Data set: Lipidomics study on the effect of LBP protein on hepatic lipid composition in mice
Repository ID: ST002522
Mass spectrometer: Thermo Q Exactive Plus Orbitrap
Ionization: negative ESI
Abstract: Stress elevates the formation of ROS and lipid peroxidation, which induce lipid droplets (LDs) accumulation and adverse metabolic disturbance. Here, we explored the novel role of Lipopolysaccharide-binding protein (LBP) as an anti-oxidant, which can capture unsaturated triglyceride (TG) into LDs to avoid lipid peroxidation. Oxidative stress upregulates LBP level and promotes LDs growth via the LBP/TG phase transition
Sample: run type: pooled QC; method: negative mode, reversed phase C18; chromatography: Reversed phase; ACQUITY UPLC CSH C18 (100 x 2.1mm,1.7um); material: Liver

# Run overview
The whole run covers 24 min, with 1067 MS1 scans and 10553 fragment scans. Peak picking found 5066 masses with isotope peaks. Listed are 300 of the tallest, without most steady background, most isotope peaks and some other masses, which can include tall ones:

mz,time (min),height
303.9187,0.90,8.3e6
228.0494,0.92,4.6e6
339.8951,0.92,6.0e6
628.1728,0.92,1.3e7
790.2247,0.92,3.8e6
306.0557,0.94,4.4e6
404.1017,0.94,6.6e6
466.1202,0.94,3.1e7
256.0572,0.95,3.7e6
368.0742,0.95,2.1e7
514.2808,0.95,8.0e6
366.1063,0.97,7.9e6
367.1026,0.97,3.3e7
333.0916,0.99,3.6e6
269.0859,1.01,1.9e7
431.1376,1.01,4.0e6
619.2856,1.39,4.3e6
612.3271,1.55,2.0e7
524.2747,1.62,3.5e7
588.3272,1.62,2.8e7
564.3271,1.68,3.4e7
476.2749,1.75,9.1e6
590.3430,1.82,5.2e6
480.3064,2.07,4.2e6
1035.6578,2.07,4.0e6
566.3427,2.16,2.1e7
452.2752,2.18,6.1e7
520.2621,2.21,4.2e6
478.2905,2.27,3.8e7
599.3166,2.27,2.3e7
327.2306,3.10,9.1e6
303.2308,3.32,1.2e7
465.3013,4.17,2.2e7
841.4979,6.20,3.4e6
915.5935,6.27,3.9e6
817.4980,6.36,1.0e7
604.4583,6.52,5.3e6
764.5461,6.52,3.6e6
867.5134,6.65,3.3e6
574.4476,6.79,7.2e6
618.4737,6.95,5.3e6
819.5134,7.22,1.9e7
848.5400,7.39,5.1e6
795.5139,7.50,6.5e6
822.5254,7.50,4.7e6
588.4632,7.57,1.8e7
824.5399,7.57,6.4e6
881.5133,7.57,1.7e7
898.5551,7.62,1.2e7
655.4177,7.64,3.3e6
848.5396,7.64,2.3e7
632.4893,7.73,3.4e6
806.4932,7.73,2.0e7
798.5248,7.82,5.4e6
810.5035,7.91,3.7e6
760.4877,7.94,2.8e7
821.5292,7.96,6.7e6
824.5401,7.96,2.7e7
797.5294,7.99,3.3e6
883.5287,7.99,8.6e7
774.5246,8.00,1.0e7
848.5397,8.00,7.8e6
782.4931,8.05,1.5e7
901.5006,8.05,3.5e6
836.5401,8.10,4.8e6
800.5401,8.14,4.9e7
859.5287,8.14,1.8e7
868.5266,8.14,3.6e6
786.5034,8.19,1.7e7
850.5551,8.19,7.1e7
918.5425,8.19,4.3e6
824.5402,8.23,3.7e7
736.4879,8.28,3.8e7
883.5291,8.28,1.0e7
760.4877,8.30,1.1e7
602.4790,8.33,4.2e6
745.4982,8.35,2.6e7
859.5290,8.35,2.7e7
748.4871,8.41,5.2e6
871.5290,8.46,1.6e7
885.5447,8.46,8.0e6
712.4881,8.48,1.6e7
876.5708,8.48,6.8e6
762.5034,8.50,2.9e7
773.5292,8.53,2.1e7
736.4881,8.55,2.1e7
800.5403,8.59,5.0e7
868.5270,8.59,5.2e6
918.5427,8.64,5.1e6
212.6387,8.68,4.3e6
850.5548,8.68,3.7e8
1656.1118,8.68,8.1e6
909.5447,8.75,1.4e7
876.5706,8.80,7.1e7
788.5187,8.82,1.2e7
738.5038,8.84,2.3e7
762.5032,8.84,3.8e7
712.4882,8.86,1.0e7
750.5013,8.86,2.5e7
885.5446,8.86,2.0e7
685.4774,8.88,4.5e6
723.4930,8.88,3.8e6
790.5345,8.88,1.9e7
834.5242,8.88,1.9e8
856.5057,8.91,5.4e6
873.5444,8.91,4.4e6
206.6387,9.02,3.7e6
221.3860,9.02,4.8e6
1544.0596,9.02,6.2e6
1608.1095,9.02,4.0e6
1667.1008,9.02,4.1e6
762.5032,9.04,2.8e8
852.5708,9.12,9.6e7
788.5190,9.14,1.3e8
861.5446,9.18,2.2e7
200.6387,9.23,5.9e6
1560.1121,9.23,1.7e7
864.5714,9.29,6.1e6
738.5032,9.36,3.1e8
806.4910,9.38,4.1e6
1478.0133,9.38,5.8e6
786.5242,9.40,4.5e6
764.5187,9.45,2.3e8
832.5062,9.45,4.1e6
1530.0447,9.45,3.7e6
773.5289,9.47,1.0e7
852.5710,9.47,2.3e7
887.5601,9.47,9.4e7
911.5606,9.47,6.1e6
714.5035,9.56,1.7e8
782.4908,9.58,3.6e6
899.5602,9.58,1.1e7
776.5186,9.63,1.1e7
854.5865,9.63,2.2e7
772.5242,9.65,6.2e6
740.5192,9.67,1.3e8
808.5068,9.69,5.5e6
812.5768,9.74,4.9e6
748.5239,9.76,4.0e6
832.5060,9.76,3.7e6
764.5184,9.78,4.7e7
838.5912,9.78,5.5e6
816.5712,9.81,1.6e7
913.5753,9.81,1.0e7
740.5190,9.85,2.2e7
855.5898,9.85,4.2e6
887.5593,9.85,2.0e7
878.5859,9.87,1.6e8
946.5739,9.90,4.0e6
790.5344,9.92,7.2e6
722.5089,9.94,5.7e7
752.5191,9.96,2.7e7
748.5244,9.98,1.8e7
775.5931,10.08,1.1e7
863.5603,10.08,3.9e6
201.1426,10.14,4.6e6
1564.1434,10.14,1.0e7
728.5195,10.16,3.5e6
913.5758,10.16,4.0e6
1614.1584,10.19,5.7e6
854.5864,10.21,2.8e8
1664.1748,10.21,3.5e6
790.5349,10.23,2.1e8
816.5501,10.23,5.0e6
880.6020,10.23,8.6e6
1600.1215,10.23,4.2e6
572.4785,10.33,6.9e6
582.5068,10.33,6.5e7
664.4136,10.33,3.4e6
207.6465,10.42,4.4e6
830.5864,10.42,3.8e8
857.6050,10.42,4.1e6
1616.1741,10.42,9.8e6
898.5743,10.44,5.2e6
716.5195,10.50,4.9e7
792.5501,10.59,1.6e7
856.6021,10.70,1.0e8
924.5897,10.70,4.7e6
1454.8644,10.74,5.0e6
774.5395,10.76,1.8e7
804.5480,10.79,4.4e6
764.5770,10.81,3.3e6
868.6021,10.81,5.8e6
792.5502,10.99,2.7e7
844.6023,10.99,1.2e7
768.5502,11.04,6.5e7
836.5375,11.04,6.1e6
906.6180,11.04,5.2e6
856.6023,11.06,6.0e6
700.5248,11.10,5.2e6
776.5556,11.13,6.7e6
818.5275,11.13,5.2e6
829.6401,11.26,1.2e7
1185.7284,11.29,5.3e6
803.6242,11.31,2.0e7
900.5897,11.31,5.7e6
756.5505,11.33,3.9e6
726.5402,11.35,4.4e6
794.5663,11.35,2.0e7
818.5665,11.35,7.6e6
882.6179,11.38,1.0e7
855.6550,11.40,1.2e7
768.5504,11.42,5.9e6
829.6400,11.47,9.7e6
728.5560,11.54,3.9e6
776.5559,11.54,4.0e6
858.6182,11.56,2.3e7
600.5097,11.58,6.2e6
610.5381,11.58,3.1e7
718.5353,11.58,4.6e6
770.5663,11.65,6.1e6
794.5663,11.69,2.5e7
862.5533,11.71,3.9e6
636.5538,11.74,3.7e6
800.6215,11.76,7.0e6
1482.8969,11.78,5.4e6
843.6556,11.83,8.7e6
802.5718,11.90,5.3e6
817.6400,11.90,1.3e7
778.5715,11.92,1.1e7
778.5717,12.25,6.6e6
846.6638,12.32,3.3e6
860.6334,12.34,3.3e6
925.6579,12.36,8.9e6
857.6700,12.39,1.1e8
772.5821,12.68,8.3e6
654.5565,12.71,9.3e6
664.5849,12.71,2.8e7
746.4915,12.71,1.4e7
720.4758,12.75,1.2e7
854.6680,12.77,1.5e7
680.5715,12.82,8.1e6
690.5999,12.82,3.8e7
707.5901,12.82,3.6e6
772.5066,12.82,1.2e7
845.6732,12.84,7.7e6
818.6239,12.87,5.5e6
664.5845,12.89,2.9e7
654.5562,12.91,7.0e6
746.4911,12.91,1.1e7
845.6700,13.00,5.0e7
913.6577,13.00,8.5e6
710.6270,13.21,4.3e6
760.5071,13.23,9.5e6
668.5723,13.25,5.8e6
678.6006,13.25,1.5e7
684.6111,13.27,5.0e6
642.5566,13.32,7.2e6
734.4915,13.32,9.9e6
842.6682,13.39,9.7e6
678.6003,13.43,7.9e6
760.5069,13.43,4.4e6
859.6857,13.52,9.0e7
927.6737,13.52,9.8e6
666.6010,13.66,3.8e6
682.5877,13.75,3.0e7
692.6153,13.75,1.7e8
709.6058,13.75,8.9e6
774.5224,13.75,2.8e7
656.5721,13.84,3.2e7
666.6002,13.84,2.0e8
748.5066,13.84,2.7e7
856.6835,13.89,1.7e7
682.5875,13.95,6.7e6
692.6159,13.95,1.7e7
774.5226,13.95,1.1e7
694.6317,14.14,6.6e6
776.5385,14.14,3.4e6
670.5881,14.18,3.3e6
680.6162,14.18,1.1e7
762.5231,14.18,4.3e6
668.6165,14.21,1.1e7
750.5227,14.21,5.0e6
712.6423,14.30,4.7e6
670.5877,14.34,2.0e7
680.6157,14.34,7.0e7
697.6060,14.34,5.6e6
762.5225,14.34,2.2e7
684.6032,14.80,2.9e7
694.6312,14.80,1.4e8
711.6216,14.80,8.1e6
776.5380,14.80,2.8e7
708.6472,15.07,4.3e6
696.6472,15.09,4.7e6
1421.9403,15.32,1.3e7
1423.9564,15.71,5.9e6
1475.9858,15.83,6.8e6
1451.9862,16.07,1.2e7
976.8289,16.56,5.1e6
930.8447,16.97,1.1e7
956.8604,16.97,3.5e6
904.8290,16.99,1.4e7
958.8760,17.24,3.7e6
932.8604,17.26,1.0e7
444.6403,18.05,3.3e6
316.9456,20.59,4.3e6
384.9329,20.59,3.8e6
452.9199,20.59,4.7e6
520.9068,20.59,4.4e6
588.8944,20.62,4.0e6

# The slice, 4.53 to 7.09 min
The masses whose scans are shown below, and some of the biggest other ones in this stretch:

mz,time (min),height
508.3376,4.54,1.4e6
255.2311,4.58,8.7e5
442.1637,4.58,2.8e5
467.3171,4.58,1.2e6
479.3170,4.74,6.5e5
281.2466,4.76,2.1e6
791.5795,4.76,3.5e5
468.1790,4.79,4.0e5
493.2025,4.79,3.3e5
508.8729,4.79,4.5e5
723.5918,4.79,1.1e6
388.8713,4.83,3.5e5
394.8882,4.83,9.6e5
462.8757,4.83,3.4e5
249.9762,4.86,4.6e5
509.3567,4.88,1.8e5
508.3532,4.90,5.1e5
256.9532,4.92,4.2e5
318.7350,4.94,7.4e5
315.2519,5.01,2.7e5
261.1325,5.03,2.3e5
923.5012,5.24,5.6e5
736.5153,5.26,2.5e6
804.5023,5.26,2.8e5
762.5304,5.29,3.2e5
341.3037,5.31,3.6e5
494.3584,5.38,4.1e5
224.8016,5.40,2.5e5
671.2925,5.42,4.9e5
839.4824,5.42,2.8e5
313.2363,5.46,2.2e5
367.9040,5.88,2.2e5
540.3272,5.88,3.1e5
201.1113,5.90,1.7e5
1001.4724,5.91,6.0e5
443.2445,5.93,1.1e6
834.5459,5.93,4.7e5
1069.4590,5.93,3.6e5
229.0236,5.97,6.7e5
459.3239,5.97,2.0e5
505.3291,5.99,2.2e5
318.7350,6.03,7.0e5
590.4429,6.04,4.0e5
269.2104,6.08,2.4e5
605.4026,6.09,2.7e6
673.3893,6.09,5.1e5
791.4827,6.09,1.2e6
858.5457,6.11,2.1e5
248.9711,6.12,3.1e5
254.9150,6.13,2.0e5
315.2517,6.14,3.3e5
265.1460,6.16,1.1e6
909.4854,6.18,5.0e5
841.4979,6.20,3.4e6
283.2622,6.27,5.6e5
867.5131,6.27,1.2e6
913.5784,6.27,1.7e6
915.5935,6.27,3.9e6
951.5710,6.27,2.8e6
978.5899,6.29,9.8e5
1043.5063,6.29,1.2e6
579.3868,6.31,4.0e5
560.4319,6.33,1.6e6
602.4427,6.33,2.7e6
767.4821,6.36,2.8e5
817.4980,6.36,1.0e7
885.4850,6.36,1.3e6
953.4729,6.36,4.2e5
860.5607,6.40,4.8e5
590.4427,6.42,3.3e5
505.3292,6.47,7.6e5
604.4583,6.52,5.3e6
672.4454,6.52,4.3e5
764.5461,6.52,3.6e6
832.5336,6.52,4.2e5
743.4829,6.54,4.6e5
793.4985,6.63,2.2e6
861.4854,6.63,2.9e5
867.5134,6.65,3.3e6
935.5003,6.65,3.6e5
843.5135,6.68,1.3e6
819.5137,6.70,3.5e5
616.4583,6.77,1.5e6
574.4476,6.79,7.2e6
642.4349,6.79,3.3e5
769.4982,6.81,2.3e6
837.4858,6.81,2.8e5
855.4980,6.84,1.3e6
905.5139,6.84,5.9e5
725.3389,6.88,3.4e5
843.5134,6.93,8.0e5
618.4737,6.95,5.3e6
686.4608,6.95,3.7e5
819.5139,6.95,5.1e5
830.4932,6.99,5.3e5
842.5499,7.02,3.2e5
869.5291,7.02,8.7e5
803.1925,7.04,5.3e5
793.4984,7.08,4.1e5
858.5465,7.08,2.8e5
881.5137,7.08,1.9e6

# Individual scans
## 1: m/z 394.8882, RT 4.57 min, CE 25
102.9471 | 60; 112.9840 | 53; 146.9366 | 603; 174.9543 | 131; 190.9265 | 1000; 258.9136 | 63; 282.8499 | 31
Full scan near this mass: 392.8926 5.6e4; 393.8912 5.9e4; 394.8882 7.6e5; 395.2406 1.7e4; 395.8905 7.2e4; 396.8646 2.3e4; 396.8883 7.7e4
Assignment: Reads as inorganic or metal-containing ion.

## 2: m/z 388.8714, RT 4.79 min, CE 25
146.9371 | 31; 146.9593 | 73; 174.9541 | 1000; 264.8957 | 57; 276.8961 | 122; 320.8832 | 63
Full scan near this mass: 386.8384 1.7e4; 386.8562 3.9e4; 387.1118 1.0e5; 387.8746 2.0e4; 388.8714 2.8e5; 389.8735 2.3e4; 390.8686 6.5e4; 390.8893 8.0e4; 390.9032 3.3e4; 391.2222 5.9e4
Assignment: Reads as inorganic or metal-containing ion.

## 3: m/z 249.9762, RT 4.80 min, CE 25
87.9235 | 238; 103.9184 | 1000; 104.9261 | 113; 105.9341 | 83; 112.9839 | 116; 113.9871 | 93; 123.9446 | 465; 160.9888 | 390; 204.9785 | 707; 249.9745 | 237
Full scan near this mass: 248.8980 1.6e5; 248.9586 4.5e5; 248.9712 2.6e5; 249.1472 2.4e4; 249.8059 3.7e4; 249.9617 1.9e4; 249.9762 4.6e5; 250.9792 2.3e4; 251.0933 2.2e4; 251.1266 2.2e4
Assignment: Reads as inorganic or metal-containing ion.

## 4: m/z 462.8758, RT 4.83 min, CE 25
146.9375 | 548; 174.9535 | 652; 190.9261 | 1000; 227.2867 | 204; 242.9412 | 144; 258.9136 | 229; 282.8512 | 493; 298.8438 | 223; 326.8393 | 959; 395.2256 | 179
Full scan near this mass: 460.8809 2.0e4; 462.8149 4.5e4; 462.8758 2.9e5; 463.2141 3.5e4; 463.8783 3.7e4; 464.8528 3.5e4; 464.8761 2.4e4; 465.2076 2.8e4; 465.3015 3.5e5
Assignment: Reads as inorganic or metal-containing ion.

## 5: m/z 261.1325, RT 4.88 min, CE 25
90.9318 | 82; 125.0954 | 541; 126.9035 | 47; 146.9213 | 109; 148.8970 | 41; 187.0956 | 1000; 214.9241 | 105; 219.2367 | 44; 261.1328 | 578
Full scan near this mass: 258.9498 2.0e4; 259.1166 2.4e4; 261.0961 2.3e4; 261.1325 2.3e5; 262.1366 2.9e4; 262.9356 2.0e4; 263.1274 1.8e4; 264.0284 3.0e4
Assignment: Tentative composition C12H21O6-. This scan alone may not settle the call.

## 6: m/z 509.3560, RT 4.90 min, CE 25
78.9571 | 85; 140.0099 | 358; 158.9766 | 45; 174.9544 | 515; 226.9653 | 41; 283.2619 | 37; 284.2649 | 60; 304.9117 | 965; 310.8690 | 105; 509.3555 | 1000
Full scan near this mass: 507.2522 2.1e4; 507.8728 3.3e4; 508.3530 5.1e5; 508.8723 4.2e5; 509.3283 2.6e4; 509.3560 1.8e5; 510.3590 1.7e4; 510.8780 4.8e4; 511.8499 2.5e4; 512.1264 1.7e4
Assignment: Tentative composition C29H51NO4P-. The selected precursor is its M+1 isotope peak. The spectrum may be mixed.

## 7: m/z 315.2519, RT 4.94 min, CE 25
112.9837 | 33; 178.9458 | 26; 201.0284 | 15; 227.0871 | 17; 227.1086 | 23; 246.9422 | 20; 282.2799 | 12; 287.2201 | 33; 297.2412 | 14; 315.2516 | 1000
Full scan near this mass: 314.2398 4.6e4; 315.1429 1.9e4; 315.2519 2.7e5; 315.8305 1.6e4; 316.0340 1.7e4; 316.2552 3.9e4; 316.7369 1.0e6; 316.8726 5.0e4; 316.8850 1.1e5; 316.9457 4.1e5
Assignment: Neutral losses: H2O to 297.2412, C2H4 to 287.2201. Tentative composition C18H35O4-. This scan alone may not settle the call.

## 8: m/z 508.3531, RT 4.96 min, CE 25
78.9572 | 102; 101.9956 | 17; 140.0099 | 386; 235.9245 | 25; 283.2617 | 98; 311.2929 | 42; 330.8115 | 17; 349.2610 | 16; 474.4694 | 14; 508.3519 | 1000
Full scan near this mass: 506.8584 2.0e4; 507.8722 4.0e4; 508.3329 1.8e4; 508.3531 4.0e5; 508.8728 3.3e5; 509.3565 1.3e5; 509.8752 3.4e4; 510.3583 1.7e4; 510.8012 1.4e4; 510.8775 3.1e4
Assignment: [M-H]- of C29H52NO4P; best candidate, uncertain: CC(C)CCCC(C)C1CCC2C3CC=C4CC(OP(=O)(O)OCCN)CCC4(C)C3CCC12C.
Chance of each structure for C29H52NO4P [M-H]-: CC(C)CCCC(C)C1CCC2C3CC=C4CC(OP(=O)(O)OCCN)CCC4(C)C3CCC12C 0.56; something else 0.44

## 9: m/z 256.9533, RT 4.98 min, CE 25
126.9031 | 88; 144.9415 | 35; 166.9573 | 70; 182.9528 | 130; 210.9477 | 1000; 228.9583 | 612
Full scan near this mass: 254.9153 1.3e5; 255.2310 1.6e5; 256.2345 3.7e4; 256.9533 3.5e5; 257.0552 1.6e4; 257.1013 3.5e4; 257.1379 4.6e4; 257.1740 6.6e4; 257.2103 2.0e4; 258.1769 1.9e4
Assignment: Reads as inorganic or metal-containing ion.

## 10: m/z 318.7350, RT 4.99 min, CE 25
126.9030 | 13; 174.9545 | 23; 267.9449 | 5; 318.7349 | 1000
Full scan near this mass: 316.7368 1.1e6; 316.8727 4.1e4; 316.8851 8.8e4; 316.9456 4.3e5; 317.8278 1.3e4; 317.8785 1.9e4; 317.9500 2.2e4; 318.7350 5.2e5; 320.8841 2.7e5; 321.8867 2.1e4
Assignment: Reads as inorganic or metal-containing ion. This scan alone may not settle the call.

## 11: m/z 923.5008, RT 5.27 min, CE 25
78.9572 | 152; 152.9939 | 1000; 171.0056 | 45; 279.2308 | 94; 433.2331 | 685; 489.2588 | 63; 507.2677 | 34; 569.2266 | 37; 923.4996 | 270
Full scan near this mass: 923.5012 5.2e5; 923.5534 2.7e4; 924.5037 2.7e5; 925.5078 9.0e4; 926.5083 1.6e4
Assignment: Characteristic ions: 279.2308 fatty acyl carboxylate 18:2, 152.9939 glycerophosphate minus water. C45H82O15P2, seen as [M-H]-: *OCC(O)COP(=O)(O)OCC(O)COP(=O)(O)OCC(O)CO* with * = 2 chains, 36:4 in total.

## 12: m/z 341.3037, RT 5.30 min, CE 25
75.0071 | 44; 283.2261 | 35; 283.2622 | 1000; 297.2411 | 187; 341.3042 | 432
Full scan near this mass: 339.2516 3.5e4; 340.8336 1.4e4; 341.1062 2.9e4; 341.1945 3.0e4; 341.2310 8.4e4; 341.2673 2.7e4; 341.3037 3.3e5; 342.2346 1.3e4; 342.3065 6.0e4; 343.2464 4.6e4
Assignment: Fragment formulas: 297.2411 C18H33O3-, 283.2622 C18H35O2-. Likely formula C21H42O3 ([M-H]-, ion C21H41O3-).

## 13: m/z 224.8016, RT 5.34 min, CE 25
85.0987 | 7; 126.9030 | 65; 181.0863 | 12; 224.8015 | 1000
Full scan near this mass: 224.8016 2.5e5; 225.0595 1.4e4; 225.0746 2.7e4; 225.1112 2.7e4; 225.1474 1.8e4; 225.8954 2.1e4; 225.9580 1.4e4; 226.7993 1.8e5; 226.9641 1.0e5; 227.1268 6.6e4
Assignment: Reads as inorganic or metal-containing ion. This scan alone may not settle the call.

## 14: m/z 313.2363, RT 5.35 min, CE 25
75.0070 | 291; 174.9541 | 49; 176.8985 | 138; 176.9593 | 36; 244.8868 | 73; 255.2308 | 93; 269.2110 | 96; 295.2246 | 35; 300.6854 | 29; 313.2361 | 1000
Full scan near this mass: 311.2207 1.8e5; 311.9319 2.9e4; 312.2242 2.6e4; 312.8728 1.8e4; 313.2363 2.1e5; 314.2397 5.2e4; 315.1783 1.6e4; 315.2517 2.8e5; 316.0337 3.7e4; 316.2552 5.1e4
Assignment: Neutral losses: H2O to 295.2246. Tentative composition C18H33O4-.

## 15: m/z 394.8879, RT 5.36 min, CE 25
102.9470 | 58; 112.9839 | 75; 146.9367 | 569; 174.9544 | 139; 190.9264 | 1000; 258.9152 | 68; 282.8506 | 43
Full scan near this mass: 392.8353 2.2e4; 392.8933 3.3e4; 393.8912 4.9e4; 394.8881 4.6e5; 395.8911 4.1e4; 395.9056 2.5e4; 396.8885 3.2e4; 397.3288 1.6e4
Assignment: Reads as inorganic or metal-containing ion.

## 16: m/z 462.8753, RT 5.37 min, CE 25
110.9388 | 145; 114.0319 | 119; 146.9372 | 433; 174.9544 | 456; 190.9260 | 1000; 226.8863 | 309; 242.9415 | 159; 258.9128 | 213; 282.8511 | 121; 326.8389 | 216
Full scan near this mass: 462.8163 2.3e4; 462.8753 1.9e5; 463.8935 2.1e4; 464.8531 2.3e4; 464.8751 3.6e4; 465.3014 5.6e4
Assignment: Reads as inorganic or metal-containing ion.

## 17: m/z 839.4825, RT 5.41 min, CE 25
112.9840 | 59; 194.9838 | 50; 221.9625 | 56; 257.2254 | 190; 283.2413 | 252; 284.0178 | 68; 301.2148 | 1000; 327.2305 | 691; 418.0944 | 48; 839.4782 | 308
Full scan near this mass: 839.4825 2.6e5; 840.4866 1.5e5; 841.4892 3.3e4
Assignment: Fragment formulas: 327.2305 C22H31O2-, 301.2148 C20H29O2-, 283.2413 C21H31-, 257.2254 C19H29-. Tentative composition C48H72O10P-.

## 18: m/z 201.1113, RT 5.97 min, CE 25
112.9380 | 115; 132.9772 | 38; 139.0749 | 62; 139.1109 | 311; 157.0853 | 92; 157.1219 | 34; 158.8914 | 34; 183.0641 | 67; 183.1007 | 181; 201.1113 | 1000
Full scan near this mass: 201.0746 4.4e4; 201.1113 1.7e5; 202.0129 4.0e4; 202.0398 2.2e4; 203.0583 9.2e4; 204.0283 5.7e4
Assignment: Neutral losses: H2O to 183.1007, CO2 to 157.1219. Assigned product ions: 183.1007 C10H15O3-, 157.0853 C8H13O3-, 139.1109 C9H15O-, 139.0749 C8H11O2-. Tentative composition C10H17O4-.

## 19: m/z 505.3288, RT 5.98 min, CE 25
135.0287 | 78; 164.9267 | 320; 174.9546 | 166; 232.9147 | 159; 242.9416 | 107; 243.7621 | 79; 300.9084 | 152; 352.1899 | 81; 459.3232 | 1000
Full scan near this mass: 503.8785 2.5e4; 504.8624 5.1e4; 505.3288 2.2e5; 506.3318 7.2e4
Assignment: Neutral losses: CH2O2 to 459.3232. Tentative composition C33H45O4-. This scan alone may not settle the call.

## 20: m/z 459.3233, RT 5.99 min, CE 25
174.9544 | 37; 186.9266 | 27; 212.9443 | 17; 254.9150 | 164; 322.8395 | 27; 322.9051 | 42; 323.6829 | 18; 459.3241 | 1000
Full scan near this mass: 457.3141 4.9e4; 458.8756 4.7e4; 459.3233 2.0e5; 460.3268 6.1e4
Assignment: Tentative composition C32H43O2-. This ion alone may not settle the call.

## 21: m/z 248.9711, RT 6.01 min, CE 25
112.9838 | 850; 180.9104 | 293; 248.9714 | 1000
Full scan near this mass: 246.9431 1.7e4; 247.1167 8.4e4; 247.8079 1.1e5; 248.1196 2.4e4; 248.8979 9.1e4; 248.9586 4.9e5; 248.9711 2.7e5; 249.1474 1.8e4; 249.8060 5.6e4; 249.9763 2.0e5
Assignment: Reads as inorganic or metal-containing ion. This scan alone may not settle the call. The spectrum may be mixed.

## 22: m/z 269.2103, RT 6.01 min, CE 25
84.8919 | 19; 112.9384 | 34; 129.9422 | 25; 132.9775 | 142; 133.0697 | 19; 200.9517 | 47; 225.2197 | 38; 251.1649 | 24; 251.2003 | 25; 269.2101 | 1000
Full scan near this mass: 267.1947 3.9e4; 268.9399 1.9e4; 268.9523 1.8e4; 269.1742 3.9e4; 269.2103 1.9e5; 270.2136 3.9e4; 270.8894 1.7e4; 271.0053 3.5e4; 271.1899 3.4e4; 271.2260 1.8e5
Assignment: Neutral losses: H2O to 251.2003, CO2 to 225.2197. Composition C16H29O3-; not identified further. This scan alone may not settle the call.

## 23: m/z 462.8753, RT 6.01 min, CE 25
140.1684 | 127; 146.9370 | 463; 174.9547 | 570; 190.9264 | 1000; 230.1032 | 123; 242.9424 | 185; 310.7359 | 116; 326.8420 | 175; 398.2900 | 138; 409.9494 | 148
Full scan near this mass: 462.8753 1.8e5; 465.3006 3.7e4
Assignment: Reads as inorganic or metal-containing ion.

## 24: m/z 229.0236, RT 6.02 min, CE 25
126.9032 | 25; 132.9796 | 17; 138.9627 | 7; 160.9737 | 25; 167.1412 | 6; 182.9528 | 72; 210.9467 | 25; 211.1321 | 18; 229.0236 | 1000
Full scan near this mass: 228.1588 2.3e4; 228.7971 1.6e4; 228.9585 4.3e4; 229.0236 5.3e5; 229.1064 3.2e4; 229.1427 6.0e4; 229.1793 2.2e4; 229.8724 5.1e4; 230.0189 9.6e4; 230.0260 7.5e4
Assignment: Reads as inorganic or metal-containing ion.

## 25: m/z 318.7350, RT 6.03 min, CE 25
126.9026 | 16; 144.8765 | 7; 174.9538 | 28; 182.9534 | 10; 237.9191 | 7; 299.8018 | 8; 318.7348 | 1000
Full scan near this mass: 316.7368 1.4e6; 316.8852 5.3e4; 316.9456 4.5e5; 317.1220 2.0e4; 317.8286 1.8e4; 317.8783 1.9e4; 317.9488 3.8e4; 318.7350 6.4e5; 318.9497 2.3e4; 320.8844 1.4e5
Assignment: Reads as inorganic or metal-containing ion.

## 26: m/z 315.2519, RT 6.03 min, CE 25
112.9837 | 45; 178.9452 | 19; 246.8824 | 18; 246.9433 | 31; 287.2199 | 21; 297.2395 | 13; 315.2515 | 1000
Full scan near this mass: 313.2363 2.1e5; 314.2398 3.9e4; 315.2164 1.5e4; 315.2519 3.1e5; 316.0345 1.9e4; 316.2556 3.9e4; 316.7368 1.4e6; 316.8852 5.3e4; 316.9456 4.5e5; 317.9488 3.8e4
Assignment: Neutral losses: C2H4 to 287.2199. Tentative composition C18H35O4-. This ion alone may not settle the call.

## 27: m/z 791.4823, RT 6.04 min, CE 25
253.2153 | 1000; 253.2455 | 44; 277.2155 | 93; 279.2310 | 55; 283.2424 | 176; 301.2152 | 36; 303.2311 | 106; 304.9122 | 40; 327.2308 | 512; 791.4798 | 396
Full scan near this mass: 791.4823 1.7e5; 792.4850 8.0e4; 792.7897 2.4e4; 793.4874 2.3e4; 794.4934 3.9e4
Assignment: Fragment formulas: 327.2308 C22H31O2-, 253.2153 C16H29O2-. Lipid: PG 16:1_22:6 (C44H73O10P, [M-H]-).

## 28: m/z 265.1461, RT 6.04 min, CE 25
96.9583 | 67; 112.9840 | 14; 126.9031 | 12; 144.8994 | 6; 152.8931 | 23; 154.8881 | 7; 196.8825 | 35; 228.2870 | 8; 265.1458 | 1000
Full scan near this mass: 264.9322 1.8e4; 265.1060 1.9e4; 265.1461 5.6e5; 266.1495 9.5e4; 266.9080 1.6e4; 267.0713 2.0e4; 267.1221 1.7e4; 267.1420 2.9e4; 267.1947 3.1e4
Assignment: Reads as inorganic or metal-containing ion.

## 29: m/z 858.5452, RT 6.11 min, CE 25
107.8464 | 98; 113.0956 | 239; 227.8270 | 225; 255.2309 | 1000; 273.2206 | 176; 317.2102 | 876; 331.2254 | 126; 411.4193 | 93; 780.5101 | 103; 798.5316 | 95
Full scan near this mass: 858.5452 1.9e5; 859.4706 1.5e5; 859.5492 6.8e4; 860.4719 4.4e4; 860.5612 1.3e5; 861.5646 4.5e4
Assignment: Assigned ions: 317.2102 C20H29O3-, 255.2309 C16H31O2-. Tentatively the lipid PC 36:4;O2 (C44H80NO10P, [M+HCOO]-).

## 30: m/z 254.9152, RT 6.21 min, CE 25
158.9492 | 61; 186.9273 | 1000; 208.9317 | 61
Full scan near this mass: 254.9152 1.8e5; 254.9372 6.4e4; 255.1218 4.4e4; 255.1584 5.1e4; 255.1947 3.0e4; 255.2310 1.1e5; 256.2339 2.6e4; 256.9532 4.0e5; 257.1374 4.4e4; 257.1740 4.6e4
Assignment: Reads as inorganic or metal-containing ion. The spectrum may be mixed.

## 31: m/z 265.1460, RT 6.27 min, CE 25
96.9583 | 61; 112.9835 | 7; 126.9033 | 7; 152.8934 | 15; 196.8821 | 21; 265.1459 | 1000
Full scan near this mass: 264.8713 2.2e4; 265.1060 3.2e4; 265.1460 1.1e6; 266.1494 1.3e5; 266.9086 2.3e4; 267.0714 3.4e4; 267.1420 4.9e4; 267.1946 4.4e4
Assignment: Reads as inorganic or metal-containing ion.

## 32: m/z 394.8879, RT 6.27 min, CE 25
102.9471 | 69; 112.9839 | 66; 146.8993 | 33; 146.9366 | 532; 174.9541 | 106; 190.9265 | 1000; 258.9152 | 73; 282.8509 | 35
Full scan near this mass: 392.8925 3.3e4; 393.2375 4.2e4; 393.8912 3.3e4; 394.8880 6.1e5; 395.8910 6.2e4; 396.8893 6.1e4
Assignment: Reads as inorganic or metal-containing ion.

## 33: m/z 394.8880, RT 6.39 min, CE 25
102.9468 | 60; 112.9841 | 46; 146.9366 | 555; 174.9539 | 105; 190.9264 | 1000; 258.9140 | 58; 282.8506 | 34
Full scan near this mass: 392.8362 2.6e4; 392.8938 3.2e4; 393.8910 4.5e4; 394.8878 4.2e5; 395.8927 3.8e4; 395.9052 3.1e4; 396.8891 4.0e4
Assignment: Reads as inorganic or metal-containing ion.

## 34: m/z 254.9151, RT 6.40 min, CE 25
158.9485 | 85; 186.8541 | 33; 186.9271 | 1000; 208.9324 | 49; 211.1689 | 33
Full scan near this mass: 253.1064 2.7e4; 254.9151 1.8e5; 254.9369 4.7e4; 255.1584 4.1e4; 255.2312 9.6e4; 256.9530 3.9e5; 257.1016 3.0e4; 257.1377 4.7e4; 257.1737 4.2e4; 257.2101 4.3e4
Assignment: Reads as inorganic or metal-containing ion. The spectrum may be mixed.

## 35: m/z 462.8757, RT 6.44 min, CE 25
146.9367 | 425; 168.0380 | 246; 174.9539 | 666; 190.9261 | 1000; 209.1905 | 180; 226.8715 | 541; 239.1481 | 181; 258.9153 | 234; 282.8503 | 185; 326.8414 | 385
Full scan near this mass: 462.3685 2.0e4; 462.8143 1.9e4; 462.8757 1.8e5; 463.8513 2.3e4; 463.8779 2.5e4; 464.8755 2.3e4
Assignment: Reads as inorganic or metal-containing ion.

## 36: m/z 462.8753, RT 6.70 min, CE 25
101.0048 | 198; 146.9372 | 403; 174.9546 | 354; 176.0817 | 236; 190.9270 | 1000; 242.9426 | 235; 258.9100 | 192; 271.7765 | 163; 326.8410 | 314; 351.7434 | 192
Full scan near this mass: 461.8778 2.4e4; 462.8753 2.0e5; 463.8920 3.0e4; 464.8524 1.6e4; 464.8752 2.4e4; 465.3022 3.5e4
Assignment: Reads as inorganic or metal-containing ion.

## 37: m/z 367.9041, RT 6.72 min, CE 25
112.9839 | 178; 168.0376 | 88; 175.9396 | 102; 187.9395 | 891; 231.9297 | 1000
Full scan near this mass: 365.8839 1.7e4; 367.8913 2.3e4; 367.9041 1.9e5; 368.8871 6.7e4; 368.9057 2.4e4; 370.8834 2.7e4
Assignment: Reads as inorganic or metal-containing ion.

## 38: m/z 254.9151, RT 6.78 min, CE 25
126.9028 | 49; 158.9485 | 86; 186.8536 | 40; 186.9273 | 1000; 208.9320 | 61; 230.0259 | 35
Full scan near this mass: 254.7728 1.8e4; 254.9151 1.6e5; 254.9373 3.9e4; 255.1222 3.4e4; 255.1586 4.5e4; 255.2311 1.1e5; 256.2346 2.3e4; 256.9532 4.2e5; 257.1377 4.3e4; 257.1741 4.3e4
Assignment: Reads as inorganic or metal-containing ion. The spectrum may be mixed.

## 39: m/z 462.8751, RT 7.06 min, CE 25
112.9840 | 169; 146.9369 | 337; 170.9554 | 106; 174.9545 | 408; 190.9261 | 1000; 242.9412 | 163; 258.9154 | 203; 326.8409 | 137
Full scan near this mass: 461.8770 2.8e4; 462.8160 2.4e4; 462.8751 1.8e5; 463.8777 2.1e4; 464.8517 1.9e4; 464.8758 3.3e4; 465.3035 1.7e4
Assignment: Reads as inorganic or metal-containing ion.

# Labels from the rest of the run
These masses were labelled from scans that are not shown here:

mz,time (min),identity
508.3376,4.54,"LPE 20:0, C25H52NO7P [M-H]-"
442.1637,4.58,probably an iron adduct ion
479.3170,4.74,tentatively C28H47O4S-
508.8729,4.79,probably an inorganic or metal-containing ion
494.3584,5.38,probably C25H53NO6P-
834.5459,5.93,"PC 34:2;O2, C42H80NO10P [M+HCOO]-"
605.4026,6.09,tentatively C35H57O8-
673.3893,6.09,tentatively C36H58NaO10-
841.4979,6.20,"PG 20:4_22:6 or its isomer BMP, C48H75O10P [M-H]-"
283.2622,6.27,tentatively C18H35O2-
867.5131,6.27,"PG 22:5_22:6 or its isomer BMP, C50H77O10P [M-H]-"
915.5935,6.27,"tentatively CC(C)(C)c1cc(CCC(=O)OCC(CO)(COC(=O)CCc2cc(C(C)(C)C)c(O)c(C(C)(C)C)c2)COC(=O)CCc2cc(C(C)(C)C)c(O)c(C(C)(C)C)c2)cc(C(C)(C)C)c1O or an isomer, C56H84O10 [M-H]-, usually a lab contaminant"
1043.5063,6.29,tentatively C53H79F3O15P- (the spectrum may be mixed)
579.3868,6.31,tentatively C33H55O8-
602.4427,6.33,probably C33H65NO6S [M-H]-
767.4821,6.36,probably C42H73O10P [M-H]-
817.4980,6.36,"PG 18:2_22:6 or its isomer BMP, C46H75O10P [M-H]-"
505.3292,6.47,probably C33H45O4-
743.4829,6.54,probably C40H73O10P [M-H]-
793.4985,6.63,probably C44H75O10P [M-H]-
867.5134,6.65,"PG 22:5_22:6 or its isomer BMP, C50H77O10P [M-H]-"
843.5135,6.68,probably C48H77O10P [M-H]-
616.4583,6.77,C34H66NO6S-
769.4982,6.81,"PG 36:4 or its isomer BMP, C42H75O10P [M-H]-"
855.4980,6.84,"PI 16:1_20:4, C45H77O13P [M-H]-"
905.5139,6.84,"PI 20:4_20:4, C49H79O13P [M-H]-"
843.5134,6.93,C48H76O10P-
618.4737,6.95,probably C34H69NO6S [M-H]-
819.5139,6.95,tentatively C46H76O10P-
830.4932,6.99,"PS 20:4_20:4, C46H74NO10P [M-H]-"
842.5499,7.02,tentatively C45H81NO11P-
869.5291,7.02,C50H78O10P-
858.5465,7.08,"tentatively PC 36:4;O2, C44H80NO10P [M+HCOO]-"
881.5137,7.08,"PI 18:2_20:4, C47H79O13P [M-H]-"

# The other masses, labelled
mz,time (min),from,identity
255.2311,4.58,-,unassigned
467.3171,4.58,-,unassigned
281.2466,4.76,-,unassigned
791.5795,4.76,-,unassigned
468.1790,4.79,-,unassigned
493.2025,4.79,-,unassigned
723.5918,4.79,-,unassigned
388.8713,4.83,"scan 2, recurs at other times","probably an inorganic or metal-containing ion (perhaps background, or a peak's tail)"
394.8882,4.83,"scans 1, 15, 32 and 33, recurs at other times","probably an inorganic or metal-containing ion (perhaps background, or a peak's tail)"
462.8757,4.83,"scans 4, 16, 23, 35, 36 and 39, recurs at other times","probably an inorganic or metal-containing ion (perhaps background, or a peak's tail)"
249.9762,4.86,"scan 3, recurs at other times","probably an inorganic or metal-containing ion (perhaps background, or a peak's tail)"
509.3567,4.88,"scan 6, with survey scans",probably an isotope peak of 508.3532
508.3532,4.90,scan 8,"tentatively CC(C)CCCC(C)C1CCC2C3CC=C4CC(OP(=O)(O)OCCN)CCC4(C)C3CCC12C, C29H52NO4P [M-H]-"
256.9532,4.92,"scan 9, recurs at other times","probably an inorganic or metal-containing ion (perhaps background, or a peak's tail)"
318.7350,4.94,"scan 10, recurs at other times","probably an inorganic or metal-containing ion (perhaps background, or a peak's tail)"
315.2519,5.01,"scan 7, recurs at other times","tentatively C18H35O4- (perhaps background, or a peak's tail)"
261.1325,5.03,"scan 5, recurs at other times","tentatively C12H21O6- (perhaps background, or a peak's tail)"
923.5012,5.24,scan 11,probably C45H82O15P2 [M-H]-
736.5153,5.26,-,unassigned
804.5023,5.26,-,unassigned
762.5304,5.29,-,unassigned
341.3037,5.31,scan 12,probably C21H42O3 [M-H]-
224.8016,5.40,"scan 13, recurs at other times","probably an inorganic or metal-containing ion (perhaps background, or a peak's tail)"
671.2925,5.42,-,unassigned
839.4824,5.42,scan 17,tentatively C48H72O10P-
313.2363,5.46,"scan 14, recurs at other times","tentatively C18H33O4- (perhaps background, or a peak's tail)"
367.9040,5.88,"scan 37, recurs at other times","probably an inorganic or metal-containing ion (perhaps background, or a peak's tail)"
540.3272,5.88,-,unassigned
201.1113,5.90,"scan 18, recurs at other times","tentatively C10H17O4- (perhaps background, or a peak's tail)"
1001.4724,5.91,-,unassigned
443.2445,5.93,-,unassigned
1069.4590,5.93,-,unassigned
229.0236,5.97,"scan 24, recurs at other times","probably an inorganic or metal-containing ion (perhaps background, or a peak's tail)"
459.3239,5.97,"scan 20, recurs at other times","tentatively C32H43O2- (perhaps background, or a peak's tail)"
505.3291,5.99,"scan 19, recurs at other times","tentatively C33H45O4- (perhaps background, or a peak's tail)"
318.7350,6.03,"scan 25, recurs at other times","probably an inorganic or metal-containing ion (perhaps background, or a peak's tail)"
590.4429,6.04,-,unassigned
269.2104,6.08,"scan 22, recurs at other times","probably C16H29O3- (perhaps background, or a peak's tail)"
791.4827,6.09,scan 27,"PG 16:1_22:6 or its isomer BMP, C44H73O10P [M-H]-"
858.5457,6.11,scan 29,"tentatively PC 36:4;O2, C44H80NO10P [M+HCOO]-"
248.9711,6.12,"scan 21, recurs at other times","probably an inorganic or metal-containing ion (perhaps background, or a peak's tail)"
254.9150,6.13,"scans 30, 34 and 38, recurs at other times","probably an inorganic or metal-containing ion (perhaps background, or a peak's tail)"
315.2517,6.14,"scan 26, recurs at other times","tentatively C18H35O4- (perhaps background, or a peak's tail)"
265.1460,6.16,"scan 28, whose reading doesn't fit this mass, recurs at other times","unassigned (perhaps background, or a peak's tail)"
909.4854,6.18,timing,probably [M-H+HCOONa]- of the molecule that gives 841.4979 (PG 20:4_22:6 or its isomer BMP)
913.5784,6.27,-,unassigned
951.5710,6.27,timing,"probably [M+Cl]- of the molecule that gives 915.5935 (C56H84O10), usually a lab contaminant"
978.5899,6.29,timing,"probably [M+NO3]- of the molecule that gives 915.5935 (C56H84O10), usually a lab contaminant"
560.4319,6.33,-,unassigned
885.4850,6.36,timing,probably [M-H+HCOONa]- of the molecule that gives 817.4980 (PG 18:2_22:6 or its isomer BMP)
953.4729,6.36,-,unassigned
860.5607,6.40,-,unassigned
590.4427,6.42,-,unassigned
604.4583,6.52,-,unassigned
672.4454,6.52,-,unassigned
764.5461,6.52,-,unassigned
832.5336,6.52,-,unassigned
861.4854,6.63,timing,probably [M-H+HCOONa]- of the molecule that gives 793.4985 (C44H75O10P)
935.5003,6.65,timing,probably [M-H+HCOONa]- of the molecule that gives 867.5134 (PG 22:5_22:6 or its isomer BMP)
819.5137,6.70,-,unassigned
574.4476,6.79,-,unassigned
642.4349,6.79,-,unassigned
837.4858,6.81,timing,probably [M-H+HCOONa]- of the molecule that gives 769.4982 (PG 36:4 or its isomer BMP)
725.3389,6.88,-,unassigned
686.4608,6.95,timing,probably [M-H+HCOONa]- of the molecule that gives 618.4737 (C34H69NO6S)
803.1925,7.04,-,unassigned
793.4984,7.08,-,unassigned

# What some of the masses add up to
- At 6.20 min, 2 masses probably come from one molecule, PG 20:4_22:6 or its isomer BMP (C48H75O10P): 841.4979 [M-H]- and 909.4854 [M-H+HCOONa]-.
- At 6.27 min, 3 masses probably come from one molecule, tentatively CC(C)(C)c1cc(CCC(=O)OCC(CO)(COC(=O)CCc2cc(C(C)(C)C)c(O)c(C(C)(C)C)c2)COC(=O)CCc2cc(C(C)(C)C)c(O)c(C(C)(C)C)c2)cc(C(C)(C)C)c1O or an isomer (C56H84O10), usually a lab contaminant: 915.5935 [M-H]-, 951.5710 [M+Cl]- and 978.5899 [M+NO3]-.
- At 6.36 min, 2 masses probably come from one molecule, PG 18:2_22:6 or its isomer BMP (C46H75O10P): 817.4980 [M-H]- and 885.4850 [M-H+HCOONa]-.
- At 6.63 min, 2 masses probably come from one molecule, C44H75O10P: 793.4985 [M-H]- and 861.4854 [M-H+HCOONa]-.
- At 6.65 min, 2 masses probably come from one molecule, PG 22:5_22:6 or its isomer BMP (C50H77O10P): 867.5134 [M-H]- and 935.5003 [M-H+HCOONa]-.
- At 6.81 min, 2 masses probably come from one molecule, PG 36:4 or its isomer BMP (C42H75O10P): 769.4982 [M-H]- and 837.4858 [M-H+HCOONa]-.
- At 6.95 min, 2 masses probably come from one molecule, C34H69NO6S: 618.4737 [M-H]- and 686.4608 [M-H+HCOONa]-.